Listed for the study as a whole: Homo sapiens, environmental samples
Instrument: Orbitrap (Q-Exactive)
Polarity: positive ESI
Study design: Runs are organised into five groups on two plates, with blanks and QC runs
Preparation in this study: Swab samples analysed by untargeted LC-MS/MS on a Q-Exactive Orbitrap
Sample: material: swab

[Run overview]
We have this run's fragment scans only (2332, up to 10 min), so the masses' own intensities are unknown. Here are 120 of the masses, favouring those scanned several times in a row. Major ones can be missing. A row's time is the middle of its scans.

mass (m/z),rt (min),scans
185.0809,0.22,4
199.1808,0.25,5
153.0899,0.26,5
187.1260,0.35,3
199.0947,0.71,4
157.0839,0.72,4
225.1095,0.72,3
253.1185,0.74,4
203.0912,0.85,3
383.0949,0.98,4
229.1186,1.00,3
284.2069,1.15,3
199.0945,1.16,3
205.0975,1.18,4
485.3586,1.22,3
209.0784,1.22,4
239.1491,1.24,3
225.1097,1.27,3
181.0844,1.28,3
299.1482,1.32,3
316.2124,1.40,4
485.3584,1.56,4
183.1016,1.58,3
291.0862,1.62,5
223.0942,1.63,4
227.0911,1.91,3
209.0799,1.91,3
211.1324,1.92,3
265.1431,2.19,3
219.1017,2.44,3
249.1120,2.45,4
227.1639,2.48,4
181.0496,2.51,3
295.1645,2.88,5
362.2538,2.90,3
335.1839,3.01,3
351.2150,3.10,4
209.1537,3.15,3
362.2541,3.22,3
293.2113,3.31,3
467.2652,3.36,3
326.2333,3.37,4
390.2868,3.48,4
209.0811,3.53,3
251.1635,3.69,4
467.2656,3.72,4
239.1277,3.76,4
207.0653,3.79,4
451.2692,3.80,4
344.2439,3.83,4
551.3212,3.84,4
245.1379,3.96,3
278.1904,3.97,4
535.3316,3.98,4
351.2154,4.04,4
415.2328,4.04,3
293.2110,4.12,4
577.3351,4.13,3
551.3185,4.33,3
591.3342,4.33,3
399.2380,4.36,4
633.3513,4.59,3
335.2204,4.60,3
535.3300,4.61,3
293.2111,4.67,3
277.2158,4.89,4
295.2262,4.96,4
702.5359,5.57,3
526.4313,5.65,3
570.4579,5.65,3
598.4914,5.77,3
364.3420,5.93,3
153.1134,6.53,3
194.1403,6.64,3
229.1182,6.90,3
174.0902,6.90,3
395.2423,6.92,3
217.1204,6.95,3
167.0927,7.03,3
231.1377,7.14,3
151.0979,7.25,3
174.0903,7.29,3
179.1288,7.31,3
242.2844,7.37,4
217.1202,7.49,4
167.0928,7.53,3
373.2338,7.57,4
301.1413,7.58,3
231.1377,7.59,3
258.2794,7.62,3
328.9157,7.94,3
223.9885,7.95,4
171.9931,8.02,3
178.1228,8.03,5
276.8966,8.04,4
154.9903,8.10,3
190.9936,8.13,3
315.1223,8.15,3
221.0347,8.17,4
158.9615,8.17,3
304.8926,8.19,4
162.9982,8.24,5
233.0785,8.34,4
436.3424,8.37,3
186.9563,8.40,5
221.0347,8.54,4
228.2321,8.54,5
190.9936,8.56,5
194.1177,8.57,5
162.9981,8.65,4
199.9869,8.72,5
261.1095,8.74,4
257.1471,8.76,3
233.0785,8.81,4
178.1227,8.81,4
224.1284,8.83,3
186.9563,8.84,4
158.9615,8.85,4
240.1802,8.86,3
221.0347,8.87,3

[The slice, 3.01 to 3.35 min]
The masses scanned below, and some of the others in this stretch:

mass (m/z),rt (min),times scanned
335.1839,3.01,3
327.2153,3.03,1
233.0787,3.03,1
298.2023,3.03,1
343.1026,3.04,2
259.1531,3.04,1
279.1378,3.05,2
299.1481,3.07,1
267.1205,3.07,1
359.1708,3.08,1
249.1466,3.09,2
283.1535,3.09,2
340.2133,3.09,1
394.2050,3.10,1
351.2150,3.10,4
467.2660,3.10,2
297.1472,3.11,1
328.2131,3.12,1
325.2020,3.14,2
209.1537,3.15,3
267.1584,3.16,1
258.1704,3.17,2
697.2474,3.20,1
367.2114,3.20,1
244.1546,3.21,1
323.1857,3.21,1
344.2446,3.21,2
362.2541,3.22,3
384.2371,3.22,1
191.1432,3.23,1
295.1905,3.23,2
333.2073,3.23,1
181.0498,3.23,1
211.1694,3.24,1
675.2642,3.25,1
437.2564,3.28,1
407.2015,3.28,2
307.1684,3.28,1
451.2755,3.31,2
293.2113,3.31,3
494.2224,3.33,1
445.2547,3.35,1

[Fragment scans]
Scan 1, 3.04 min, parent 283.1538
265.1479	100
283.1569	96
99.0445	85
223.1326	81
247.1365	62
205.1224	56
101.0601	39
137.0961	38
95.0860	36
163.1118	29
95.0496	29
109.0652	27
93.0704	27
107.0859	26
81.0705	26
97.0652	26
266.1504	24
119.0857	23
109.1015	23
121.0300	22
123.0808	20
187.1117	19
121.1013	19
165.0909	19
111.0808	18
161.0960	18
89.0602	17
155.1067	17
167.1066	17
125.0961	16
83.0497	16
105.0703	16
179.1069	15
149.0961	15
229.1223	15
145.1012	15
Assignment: Neutral losses: 3 H2O to 229.1223, C2H4O2 to 223.1326, C6H10O4 to 137.0961, C6H10O5 to 121.1013. Small ions: 145.1012 C11H13+, 121.1013 C9H13+, 119.0857 C9H11+, 111.0808 C7H11O+, 109.1015 C8H13+, 109.0652 C7H9O+, 107.0859 C8H11+, 105.0703 C8H9+, 101.0601 C5H9O2+, 99.0445 C5H7O2+, 97.0652 C6H9O+, 95.0860 C7H11+, 95.0496 C6H7O+, 93.0704 C7H9+, 89.0602 C4H9O2+, 83.0497 C5H7O+, 81.0705 C6H9+.

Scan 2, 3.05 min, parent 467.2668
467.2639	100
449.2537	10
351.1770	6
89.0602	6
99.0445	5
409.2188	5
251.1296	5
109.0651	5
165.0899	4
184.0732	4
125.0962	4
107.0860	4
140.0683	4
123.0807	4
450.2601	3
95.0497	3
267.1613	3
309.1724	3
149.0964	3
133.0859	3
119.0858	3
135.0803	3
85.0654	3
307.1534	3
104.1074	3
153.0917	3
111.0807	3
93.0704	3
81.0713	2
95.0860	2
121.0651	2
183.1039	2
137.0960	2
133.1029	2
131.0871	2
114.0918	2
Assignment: Small ions: 121.0651 C8H9O+, 119.0858 C9H11+, 114.0918 C6H12NO+, 109.0651 C7H9O+, 107.0860 C8H11+, 104.1074 C5H14NO+, 99.0445 C5H7O2+, 95.0860 C7H11+, 95.0497 C6H7O+, 93.0704 C7H9+, 89.0602 C4H9O2+, 85.0654 C5H9O+.

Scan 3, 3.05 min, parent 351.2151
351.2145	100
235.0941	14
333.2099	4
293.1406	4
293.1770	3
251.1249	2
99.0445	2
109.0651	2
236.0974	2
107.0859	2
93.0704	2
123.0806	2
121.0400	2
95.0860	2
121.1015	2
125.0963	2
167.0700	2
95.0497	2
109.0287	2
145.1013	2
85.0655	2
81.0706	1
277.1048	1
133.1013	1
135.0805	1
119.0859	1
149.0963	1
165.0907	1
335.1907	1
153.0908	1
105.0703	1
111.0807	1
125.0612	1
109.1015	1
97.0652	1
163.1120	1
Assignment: Best ion formula, uncertain: C18H32NaO5+. (p = 0.61).
Peaks:
81.0706 = C6H9+
85.0655 = C5H9O+
93.0704 = C7H9+
95.0497 = C6H7O+
95.0860 = C7H11+
97.0652 = C6H9O+
99.0445 = C5H7O2+
105.0703 = C8H9+
107.0859 = C8H11+
109.0287 = C6H5O2+
109.0651 = C7H9O+
109.1015 = C8H13+
111.0807 = C7H11O+
119.0859 = C9H11+
121.1015 = C9H13+
133.1013 = C10H13+
145.1013 = C11H13+
149.0963 = C10H13O+
153.0908 = C9H13O2+ loss of C9H19NaO3
163.1120 = C11H15O+
165.0907 = C10H13O2+
167.0700 = C9H11O3+
235.0941 = C11H16NaO4+ loss of C7H16O
251.1249 = C12H20NaO4+ loss of C6H12O
351.2145 = precursor

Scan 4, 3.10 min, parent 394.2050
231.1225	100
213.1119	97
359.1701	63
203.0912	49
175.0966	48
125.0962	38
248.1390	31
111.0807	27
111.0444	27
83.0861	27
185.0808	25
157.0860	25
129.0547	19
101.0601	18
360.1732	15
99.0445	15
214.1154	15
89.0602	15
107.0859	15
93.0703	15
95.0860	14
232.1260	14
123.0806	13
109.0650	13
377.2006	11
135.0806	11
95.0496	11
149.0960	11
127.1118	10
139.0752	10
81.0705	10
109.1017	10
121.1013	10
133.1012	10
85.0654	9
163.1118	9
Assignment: C17H32NO9+; most likely C17H28O9 as [M+NH4]+. No structure assigned. (p = 0.98).
Peaks:
81.0705 = C6H9+
83.0861 = C6H11+
85.0654 = C5H9O+
89.0602 = C4H9O2+
93.0703 = C7H9+
95.0496 = C6H7O+
95.0860 = C7H11+
99.0445 = C5H7O2+
101.0601 = C5H9O2+
107.0859 = C8H11+
109.0650 = C7H9O+
109.1017 = C8H13+
111.0444 = C6H7O2+
111.0807 = C7H11O+
121.1013 = C9H13+
127.1118 = C8H15O+
129.0547 = C6H9O3+
133.1012 = C10H13+
139.0752 = C8H11O2+
149.0960 = C10H13O+
157.0860 = C8H13O3+
163.1118 = C11H15O+
175.0966 = C8H15O4+
185.0808 = C9H13O4+
203.0912 = C9H15O5+ loss of C8H17NO4
213.1119 = C11H17O4+ loss of C6H15NO5
231.1225 = C11H19O5+ loss of C6H13NO4
359.1701 = C17H27O8+ loss of H2O + NH3

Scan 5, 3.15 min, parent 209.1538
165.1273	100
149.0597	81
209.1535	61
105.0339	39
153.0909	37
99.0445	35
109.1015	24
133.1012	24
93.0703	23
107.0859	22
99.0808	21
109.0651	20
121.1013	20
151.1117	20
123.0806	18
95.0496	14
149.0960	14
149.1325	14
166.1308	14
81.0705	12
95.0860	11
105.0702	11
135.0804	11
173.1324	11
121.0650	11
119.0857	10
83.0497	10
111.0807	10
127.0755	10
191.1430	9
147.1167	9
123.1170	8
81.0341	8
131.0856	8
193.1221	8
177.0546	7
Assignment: C13H21O2+; most likely C13H20O2 as [M+H]+. No structure assigned. (p = 0.87).
Peaks:
81.0341 = C5H5O+ loss of C8H16O
81.0705 = C6H9+ loss of C7H12O2
83.0497 = C5H7O+ loss of C8H14O
93.0703 = C7H9+ loss of C6H12O2
95.0496 = C6H7O+ loss of C7H14O
95.0860 = C7H11+ loss of C6H10O2
99.0445 = C5H7O2+ loss of C8H14
99.0808 = C6H11O+ loss of C7H10O
105.0339 = C7H5O+
105.0702 = C8H9+ loss of C5H12O2
107.0859 = C8H11+ loss of C5H10O2
109.0651 = C7H9O+ loss of C6H12O
109.1015 = C8H13+ loss of C5H8O2
111.0807 = C7H11O+ loss of C6H10O
119.0857 = C9H11+ loss of C4H10O2
121.0650 = C8H9O+ loss of C5H12O
121.1013 = C9H13+ loss of C4H8O2
123.1170 = C9H15+ loss of C4H6O2
127.0755 = C7H11O2+ loss of C6H10
131.0856 = C10H11+
133.1012 = C10H13+ loss of C3H8O2
147.1167 = C11H15+ loss of C2H6O2
149.0960 = C10H13O+ loss of C3H8O
149.1325 = C11H17+ loss of C2H4O2
151.1117 = C10H15O+ loss of C3H6O
153.0909 = C9H13O2+ loss of C4H8
165.1273 = C11H17O+ loss of C2H4O
173.1324 = C13H17+ loss of 2 H2O
191.1430 = C13H19O+ loss of H2O
193.1221 = C12H17O2+ loss of CH4
209.1535 = precursor

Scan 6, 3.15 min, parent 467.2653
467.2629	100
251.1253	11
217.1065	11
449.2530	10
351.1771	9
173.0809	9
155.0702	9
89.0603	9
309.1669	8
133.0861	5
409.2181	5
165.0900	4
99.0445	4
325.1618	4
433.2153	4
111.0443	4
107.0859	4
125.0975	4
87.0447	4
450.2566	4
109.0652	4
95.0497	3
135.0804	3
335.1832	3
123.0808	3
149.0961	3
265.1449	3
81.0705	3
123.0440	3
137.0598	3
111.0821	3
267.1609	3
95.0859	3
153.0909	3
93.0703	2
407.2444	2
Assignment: Neutral losses: C2H4O2 to 407.2444. Small ions: 111.0443 C6H7O2+, 109.0652 C7H9O+, 107.0859 C8H11+, 99.0445 C5H7O2+, 95.0859 C7H11+, 95.0497 C6H7O+, 93.0703 C7H9+, 89.0603 C4H9O2+, 87.0447 C4H7O2+, 81.0705 C6H9+.

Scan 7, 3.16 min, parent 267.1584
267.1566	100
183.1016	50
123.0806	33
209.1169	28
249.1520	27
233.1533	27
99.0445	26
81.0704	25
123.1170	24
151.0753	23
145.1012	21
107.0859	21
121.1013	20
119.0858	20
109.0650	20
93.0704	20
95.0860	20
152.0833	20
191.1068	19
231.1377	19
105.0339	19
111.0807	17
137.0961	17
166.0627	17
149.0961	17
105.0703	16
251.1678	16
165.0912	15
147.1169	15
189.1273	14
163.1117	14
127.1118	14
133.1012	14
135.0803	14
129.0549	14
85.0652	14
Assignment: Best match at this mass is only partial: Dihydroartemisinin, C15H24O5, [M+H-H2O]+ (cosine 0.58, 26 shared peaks). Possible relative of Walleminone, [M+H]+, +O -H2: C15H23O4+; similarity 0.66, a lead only. Candidate ion formulas, none certain: C15H23O4+, score 0.72. If C15H23O4+: fragment formulas: 231.1377 C15H19O2+, 209.1169 C12H17O3+, 191.1068 C12H15O2+, 189.1273 C13H17O+, 183.1016 C10H15O3+, 165.0912 C10H13O2+, 163.1117 C11H15O+, 151.0753 C9H11O2+, 149.0961 C10H13O+, 147.1169 C11H15+, 145.1012 C11H13+, 137.0961 C9H13O+, 133.1012 C10H13+, 129.0549 C6H9O3+, 127.1118 C8H15O+, 123.1170 C9H15+, 121.1013 C9H13+, 119.0858 C9H11+, 111.0807 C7H11O+, 109.0650 C7H9O+, 107.0859 C8H11+, 105.0703 C8H9+, 105.0339 C7H5O+, 99.0445 C5H7O2+, 95.0860 C7H11+, 93.0704 C7H9+, 85.0652 C5H9O+, 81.0704 C6H9+. Neutral losses: 2 H2O to 231.1377, C6H10O4 to 121.1013.

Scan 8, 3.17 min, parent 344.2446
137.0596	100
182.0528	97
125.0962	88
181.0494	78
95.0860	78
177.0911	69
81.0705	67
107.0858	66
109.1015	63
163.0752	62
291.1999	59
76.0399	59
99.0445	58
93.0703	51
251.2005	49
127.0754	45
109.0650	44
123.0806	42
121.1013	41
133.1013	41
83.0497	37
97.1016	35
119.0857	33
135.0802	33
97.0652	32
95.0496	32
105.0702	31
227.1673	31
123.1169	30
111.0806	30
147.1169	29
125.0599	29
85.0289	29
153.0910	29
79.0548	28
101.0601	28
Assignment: C18H34NO5+; most likely C18H33NO5 as [M+H]+. No structure assigned. This scan alone may not settle the call. (p = 0.73).
Peaks:
76.0399 = C2H6NO2+
79.0548 = C6H7+
81.0705 = C6H9+
83.0497 = C5H7O+
85.0289 = C4H5O2+
93.0703 = C7H9+
95.0496 = C6H7O+
95.0860 = C7H11+
97.0652 = C6H9O+
97.1016 = C7H13+
99.0445 = C5H7O2+
101.0601 = C5H9O2+
105.0702 = C8H9+
107.0858 = C8H11+
109.0650 = C7H9O+
109.1015 = C8H13+
111.0806 = C7H11O+
119.0857 = C9H11+
121.1013 = C9H13+
123.1169 = C9H15+
125.0599 = C7H9O2+
127.0754 = C7H11O2+
133.1013 = C10H13+
137.0596 = C8H9O2+
147.1169 = C11H15+
153.0910 = C9H13O2+ loss of C9H21NO3
163.0752 = C10H11O2+
177.0911 = C11H13O2+
181.0494 = C9H9O4+
227.1673 = C16H21N+•
251.2005 = C16H27O2+ loss of C2H7NO3

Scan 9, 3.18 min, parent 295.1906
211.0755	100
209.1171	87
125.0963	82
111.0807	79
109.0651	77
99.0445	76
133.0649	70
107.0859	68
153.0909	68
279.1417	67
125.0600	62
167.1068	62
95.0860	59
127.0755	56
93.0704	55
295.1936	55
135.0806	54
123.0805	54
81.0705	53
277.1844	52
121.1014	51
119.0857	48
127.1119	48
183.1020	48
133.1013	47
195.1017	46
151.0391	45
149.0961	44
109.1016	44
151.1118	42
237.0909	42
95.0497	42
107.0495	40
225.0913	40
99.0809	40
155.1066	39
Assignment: C17H27O4+; most likely C17H26O4 as [M+H]+. No structure assigned. (p = 0.97).
Peaks:
81.0705 = C6H9+
93.0704 = C7H9+
95.0497 = C6H7O+
95.0860 = C7H11+
99.0445 = C5H7O2+ loss of C12H20O2
99.0809 = C6H11O+ loss of C11H16O3
107.0495 = C7H7O+ loss of C10H20O3
107.0859 = C8H11+ loss of C9H16O4
109.0651 = C7H9O+ loss of C10H18O3
109.1016 = C8H13+ loss of C9H14O4
111.0807 = C7H11O+ loss of C10H16O3
119.0857 = C9H11+ loss of C8H16O4
121.1014 = C9H13+ loss of C8H14O4
125.0600 = C7H9O2+ loss of C10H18O2
127.0755 = C7H11O2+ loss of C10H16O2
127.1119 = C8H15O+ loss of C9H12O3
133.0649 = C9H9O+ loss of C8H18O3
133.1013 = C10H13+ loss of C7H14O4
149.0961 = C10H13O+ loss of C7H14O3
151.0391 = C8H7O3+ loss of C9H20O
151.1118 = C10H15O+ loss of C7H12O3
153.0909 = C9H13O2+ loss of C8H14O2
155.1066 = C9H15O2+ loss of C8H12O2
167.1068 = C10H15O2+ loss of C7H12O2
183.1020 = C10H15O3+ loss of C7H12O
195.1017 = C11H15O3+ loss of C6H12O
209.1171 = C12H17O3+ loss of C5H10O
295.1936 = precursor

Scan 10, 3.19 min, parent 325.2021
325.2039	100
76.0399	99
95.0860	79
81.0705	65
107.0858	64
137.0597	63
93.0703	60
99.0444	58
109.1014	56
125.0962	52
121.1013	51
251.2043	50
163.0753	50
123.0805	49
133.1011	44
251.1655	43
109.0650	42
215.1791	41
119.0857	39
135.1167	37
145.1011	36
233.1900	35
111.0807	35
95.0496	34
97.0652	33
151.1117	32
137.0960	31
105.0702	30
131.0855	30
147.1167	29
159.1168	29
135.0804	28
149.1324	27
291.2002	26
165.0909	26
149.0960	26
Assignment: Small ions: 159.1168 C12H15+, 149.1324 C11H17+, 147.1167 C11H15+, 145.1011 C11H13+, 135.1167 C10H15+, 133.1011 C10H13+, 131.0855 C10H11+, 121.1013 C9H13+, 119.0857 C9H11+, 111.0807 C7H11O+, 109.1014 C8H13+, 107.0858 C8H11+, 105.0702 C8H9+, 99.0444 C5H7O2+, 97.0652 C6H9O+, 95.0860 C7H11+, 95.0496 C6H7O+, 93.0703 C7H9+, 81.0705 C6H9+, 76.0399 C2H6NO2+.

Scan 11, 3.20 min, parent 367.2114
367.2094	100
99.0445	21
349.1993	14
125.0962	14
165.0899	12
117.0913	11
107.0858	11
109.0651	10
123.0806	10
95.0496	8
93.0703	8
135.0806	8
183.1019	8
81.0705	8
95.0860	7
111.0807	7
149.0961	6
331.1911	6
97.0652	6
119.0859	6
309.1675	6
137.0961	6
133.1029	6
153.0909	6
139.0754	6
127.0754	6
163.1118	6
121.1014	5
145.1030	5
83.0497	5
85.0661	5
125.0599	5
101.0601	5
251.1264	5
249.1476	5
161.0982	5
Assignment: Neutral losses: 2 H2O to 331.1911. Small ions: 121.1014 C9H13+, 119.0859 C9H11+, 117.0913 C6H13O2+, 109.0651 C7H9O+, 107.0858 C8H11+, 101.0601 C5H9O2+, 99.0445 C5H7O2+, 97.0652 C6H9O+, 95.0860 C7H11+, 95.0496 C6H7O+, 93.0703 C7H9+, 83.0497 C5H7O+, 81.0705 C6H9+.

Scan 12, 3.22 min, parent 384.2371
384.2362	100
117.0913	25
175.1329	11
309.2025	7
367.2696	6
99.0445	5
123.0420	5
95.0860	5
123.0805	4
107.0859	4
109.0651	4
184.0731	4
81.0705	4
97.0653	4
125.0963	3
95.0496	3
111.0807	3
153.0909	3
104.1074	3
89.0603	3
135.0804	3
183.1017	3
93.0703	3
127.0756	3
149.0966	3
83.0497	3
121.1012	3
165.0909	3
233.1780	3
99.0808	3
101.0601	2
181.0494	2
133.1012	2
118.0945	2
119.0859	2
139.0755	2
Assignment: C18H35NNaO6+; most likely C18H35NO6 as [M+Na]+. No structure assigned. (p = 0.88). Class: Carboxylic acids and derivatives. Another ion of the same compound would help confirm this.
Peaks:
81.0705 = C6H9+
83.0497 = C5H7O+
89.0603 = C4H9O2+
93.0703 = C7H9+
95.0496 = C6H7O+
95.0860 = C7H11+
97.0653 = C6H9O+
99.0445 = C5H7O2+
99.0808 = C6H11O+
101.0601 = C5H9O2+
104.1074 = C5H14NO+
107.0859 = C8H11+
109.0651 = C7H9O+
111.0807 = C7H11O+
117.0913 = C6H13O2+
119.0859 = C9H11+
121.1012 = C9H13+
123.0420 = C5H8NaO2+
127.0756 = C7H11O2+
133.1012 = C10H13+
139.0755 = C8H11O2+
149.0966 = C10H13O+
153.0909 = C9H13O2+
165.0909 = C10H13O2+
175.1329 = C9H19O3+
181.0494 = C9H9O4+
183.1017 = C10H15O3+
233.1780 = C15H23NO+•
384.2362 = precursor

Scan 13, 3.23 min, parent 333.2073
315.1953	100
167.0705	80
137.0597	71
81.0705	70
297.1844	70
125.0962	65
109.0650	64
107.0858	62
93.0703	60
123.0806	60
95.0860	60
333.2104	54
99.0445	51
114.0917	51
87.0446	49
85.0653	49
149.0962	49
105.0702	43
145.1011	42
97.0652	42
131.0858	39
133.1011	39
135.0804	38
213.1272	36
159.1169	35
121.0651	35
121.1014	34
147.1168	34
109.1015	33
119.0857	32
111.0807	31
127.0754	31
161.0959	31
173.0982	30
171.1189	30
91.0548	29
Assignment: Composition C20H29O4+; not identified further. (p = 0.93).
Peaks:
81.0705 = C6H9+
85.0653 = C5H9O+
87.0446 = C4H7O2+
91.0548 = C7H7+
93.0703 = C7H9+
95.0860 = C7H11+
97.0652 = C6H9O+
99.0445 = C5H7O2+
105.0702 = C8H9+
107.0858 = C8H11+
109.0650 = C7H9O+
109.1015 = C8H13+
111.0807 = C7H11O+
119.0857 = C9H11+
121.0651 = C8H9O+
121.1014 = C9H13+
127.0754 = C7H11O2+
131.0858 = C10H11+
133.1011 = C10H13+
137.0597 = C8H9O2+ loss of C12H20O2
145.1011 = C11H13+ loss of C9H16O4
147.1168 = C11H15+ loss of C9H14O4
149.0962 = C10H13O+ loss of C10H16O3
159.1169 = C12H15+ loss of C8H14O4
161.0959 = C11H13O+ loss of C9H16O3
167.0705 = C9H11O3+ loss of C11H18O
213.1272 = C15H17O+ loss of C5H12O3
297.1844 = C20H25O2+ loss of 2 H2O
315.1953 = C20H27O3+ loss of H2O
333.2104 = precursor

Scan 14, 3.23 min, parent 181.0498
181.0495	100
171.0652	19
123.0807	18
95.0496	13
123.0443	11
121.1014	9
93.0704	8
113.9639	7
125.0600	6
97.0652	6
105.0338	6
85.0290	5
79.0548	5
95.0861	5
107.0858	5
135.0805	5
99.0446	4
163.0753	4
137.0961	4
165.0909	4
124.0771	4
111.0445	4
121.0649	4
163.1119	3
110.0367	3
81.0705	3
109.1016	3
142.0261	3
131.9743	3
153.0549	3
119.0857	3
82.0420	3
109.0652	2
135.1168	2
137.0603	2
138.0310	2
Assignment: Composition C9H9O4+; not identified further. May be an in-source fragment.

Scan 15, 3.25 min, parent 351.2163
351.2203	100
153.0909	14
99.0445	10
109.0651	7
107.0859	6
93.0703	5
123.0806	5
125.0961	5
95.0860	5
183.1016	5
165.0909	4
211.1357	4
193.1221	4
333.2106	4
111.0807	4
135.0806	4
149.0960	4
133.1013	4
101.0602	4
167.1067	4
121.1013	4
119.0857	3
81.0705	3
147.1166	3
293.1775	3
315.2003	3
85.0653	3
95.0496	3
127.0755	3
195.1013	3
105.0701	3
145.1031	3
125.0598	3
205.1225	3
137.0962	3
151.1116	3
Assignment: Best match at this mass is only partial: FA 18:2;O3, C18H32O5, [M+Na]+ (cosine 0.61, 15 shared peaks). Candidate ion formulas, none certain: C20H31O5+, score 0.76. If C20H31O5+: assigned ions: 205.1225 C13H17O2+, 195.1013 C11H15O3+, 193.1221 C12H17O2+, 183.1016 C10H15O3+, 167.1067 C10H15O2+, 165.0909 C10H13O2+, 153.0909 C9H13O2+, 151.1116 C10H15O+, 149.0960 C10H13O+, 147.1166 C11H15+, 137.0962 C9H13O+, 133.1013 C10H13+, 127.0755 C7H11O2+, 125.0598 C7H9O2+, 121.1013 C9H13+, 119.0857 C9H11+, 111.0807 C7H11O+, 109.0651 C7H9O+, 107.0859 C8H11+, 105.0701 C8H9+, 101.0602 C5H9O2+, 99.0445 C5H7O2+, 95.0860 C7H11+, 95.0496 C6H7O+, 93.0703 C7H9+, 85.0653 C5H9O+, 81.0705 C6H9+.

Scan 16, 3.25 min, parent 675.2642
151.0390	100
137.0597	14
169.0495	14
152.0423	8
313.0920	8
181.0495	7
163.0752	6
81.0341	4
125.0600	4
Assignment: [M+H]+ of C34H42O14; a weak lead is COc1cc(CC(CO)C(CO)Cc2ccc(OC3OC(COC(=O)c4ccc(O)c(OC)c4)C(O)C(O)C3O)c(OC)c2)ccc1O or something close to it. (p = 0.52). Class: Lignan glycosides.
Peaks:
81.0341 = C5H5O+
125.0600 = C7H9O2+
137.0597 = C8H9O2+
151.0390 = C8H7O3+
163.0752 = C10H11O2+
169.0495 = C8H9O4+
181.0495 = C9H9O4+
313.0920 = C14H17O8+
Ranked candidates for C34H42O14 [M+H]+:
COc1cc(CC(CO)C(CO)Cc2ccc(OC3OC(COC(=O)c4ccc(O)c(OC)c4)C(O)C(O)C3O)c(OC)c2)ccc1O (41%)
something else (59%)

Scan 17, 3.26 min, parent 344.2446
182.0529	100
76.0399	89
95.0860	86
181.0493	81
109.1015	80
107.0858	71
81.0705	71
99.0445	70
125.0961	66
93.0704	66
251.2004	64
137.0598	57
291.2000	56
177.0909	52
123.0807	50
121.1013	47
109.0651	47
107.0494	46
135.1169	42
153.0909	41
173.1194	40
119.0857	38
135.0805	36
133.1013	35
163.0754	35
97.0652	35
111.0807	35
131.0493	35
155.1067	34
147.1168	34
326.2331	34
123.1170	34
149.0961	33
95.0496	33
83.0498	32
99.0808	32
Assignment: Best ion formula, uncertain: C18H34NO5+. (p = 0.56).
Peaks:
76.0399 = C2H6NO2+
81.0705 = C6H9+
83.0498 = C5H7O+
93.0704 = C7H9+
95.0496 = C6H7O+
95.0860 = C7H11+
97.0652 = C6H9O+
99.0445 = C5H7O2+
99.0808 = C6H11O+
107.0494 = C7H7O+
107.0858 = C8H11+
109.0651 = C7H9O+
109.1015 = C8H13+
111.0807 = C7H11O+
119.0857 = C9H11+
121.1013 = C9H13+
123.1170 = C9H15+
131.0493 = C9H7O+
133.1013 = C10H13+
135.1169 = C10H15+
137.0598 = C8H9O2+
147.1168 = C11H15+
149.0961 = C10H13O+
153.0909 = C9H13O2+ loss of C9H21NO3
155.1067 = C9H15O2+ loss of C9H19NO3
163.0754 = C10H11O2+
173.1194 = C12H15N+•
177.0909 = C11H13O2+
181.0493 = C9H9O4+
251.2004 = C16H27O2+ loss of C2H7NO3
326.2331 = C18H32NO4+ loss of H2O
Ranked candidates for C18H33NO5 [M+H]+:
O=C(O)CNC(=O)CCCCCCCCC(=O)CCCCCCO (in silico) (13%)
something else (87%)

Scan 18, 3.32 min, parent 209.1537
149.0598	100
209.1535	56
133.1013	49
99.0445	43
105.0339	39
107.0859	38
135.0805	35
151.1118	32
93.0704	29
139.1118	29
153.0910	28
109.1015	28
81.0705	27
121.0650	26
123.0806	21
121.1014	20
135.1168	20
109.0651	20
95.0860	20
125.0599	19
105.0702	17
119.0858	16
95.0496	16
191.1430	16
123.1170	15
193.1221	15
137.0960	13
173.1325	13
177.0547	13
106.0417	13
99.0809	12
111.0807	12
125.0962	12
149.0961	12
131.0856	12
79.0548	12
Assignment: C13H21O2+; most likely C13H20O2 as [M+H]+. No structure assigned. (p = 0.82).
Peaks:
79.0548 = C6H7+ loss of C7H14O2
81.0705 = C6H9+ loss of C7H12O2
93.0704 = C7H9+ loss of C6H12O2
95.0496 = C6H7O+ loss of C7H14O
95.0860 = C7H11+ loss of C6H10O2
99.0445 = C5H7O2+ loss of C8H14
99.0809 = C6H11O+ loss of C7H10O
105.0339 = C7H5O+
105.0702 = C8H9+ loss of C5H12O2
106.0417 = C7H6O+•
107.0859 = C8H11+ loss of C5H10O2
109.0651 = C7H9O+ loss of C6H12O
109.1015 = C8H13+ loss of C5H8O2
111.0807 = C7H11O+ loss of C6H10O
119.0858 = C9H11+ loss of C4H10O2
121.0650 = C8H9O+ loss of C5H12O
121.1014 = C9H13+ loss of C4H8O2
123.1170 = C9H15+ loss of C4H6O2
125.0599 = C7H9O2+ loss of C6H12
131.0856 = C10H11+
133.1013 = C10H13+ loss of C3H8O2
135.1168 = C10H15+ loss of C3H6O2
137.0960 = C9H13O+ loss of C4H8O
139.1118 = C9H15O+ loss of C4H6O
149.0961 = C10H13O+ loss of C3H8O
151.1118 = C10H15O+ loss of C3H6O
153.0910 = C9H13O2+ loss of C4H8
173.1325 = C13H17+ loss of 2 H2O
191.1430 = C13H19O+ loss of H2O
193.1221 = C12H17O2+ loss of CH4
209.1535 = precursor
Ranked candidates for C13H20O2 [M+H]+:
CC(=O)C=CC12OC1(C)CCCC2(C)C (9%)
CC1=CC(=O)CC(C)(C)C1C=CC(C)O (6%)
something else (85%)

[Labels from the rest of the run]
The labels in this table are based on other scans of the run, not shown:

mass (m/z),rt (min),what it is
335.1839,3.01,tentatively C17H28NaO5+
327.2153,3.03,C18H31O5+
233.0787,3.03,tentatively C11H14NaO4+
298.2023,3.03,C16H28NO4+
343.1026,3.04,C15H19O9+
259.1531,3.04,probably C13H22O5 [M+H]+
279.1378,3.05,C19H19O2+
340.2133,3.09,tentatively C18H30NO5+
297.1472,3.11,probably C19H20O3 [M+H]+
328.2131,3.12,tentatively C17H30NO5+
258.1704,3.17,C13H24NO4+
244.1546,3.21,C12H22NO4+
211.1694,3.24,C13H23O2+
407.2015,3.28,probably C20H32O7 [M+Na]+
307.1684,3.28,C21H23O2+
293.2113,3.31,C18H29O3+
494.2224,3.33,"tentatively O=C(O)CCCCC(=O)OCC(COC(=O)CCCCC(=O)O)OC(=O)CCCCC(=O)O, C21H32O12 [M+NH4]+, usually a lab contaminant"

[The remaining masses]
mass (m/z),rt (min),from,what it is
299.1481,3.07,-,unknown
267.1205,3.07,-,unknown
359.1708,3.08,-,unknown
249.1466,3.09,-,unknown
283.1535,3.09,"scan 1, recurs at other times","unknown (perhaps background, or a peak's tail)"
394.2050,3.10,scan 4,probably C17H28O9 [M+NH4]+
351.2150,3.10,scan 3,tentatively C18H32NaO5+
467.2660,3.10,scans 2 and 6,unknown
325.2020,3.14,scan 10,unknown
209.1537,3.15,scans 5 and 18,probably C13H20O2 [M+H]+
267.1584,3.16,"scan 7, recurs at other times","unknown (perhaps background, or a peak's tail)"
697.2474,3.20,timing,probably [M+Na]+ of the molecule that gives 675.2642 (C34H42O14)
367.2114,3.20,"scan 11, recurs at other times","unknown (perhaps background, or a peak's tail)"
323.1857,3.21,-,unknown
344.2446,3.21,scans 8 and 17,probably C18H33NO5 [M+H]+
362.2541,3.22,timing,probably [M+H]+ of the molecule that gives 384.2371 (C18H35NO6)
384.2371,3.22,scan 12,probably C18H35NO6 [M+Na]+
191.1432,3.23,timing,probably [M+H-H2O]+ of the molecule that gives 209.1537 (C13H20O2)
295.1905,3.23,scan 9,probably C17H26O4 [M+H]+
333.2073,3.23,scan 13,C20H29O4+
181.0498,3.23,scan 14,probably C9H9O4+
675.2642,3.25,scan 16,"tentatively COc1cc(CC(CO)C(CO)Cc2ccc(OC3OC(COC(=O)c4ccc(O)c(OC)c4)C(O)C(O)C3O)c(OC)c2)ccc1O or an isomer, C34H42O14 [M+H]+"
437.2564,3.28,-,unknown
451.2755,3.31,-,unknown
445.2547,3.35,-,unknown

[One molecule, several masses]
- At 3.15 min, 2 masses probably come from one molecule, C13H20O2: 209.1537 [M+H]+ and 191.1432 [M+H-H2O]+.
- At 3.22 min, 2 masses probably come from one molecule, C18H35NO6: 384.2371 [M+Na]+ and 362.2541 [M+H]+.
- At 3.25 min, 2 masses probably come from one molecule, tentatively COc1cc(CC(CO)C(CO)Cc2ccc(OC3OC(COC(=O)c4ccc(O)c(OC)c4)C(O)C(O)C3O)c(OC)c2)ccc1O or an isomer (C34H42O14): 675.2642 [M+H]+ and 697.2474 [M+Na]+.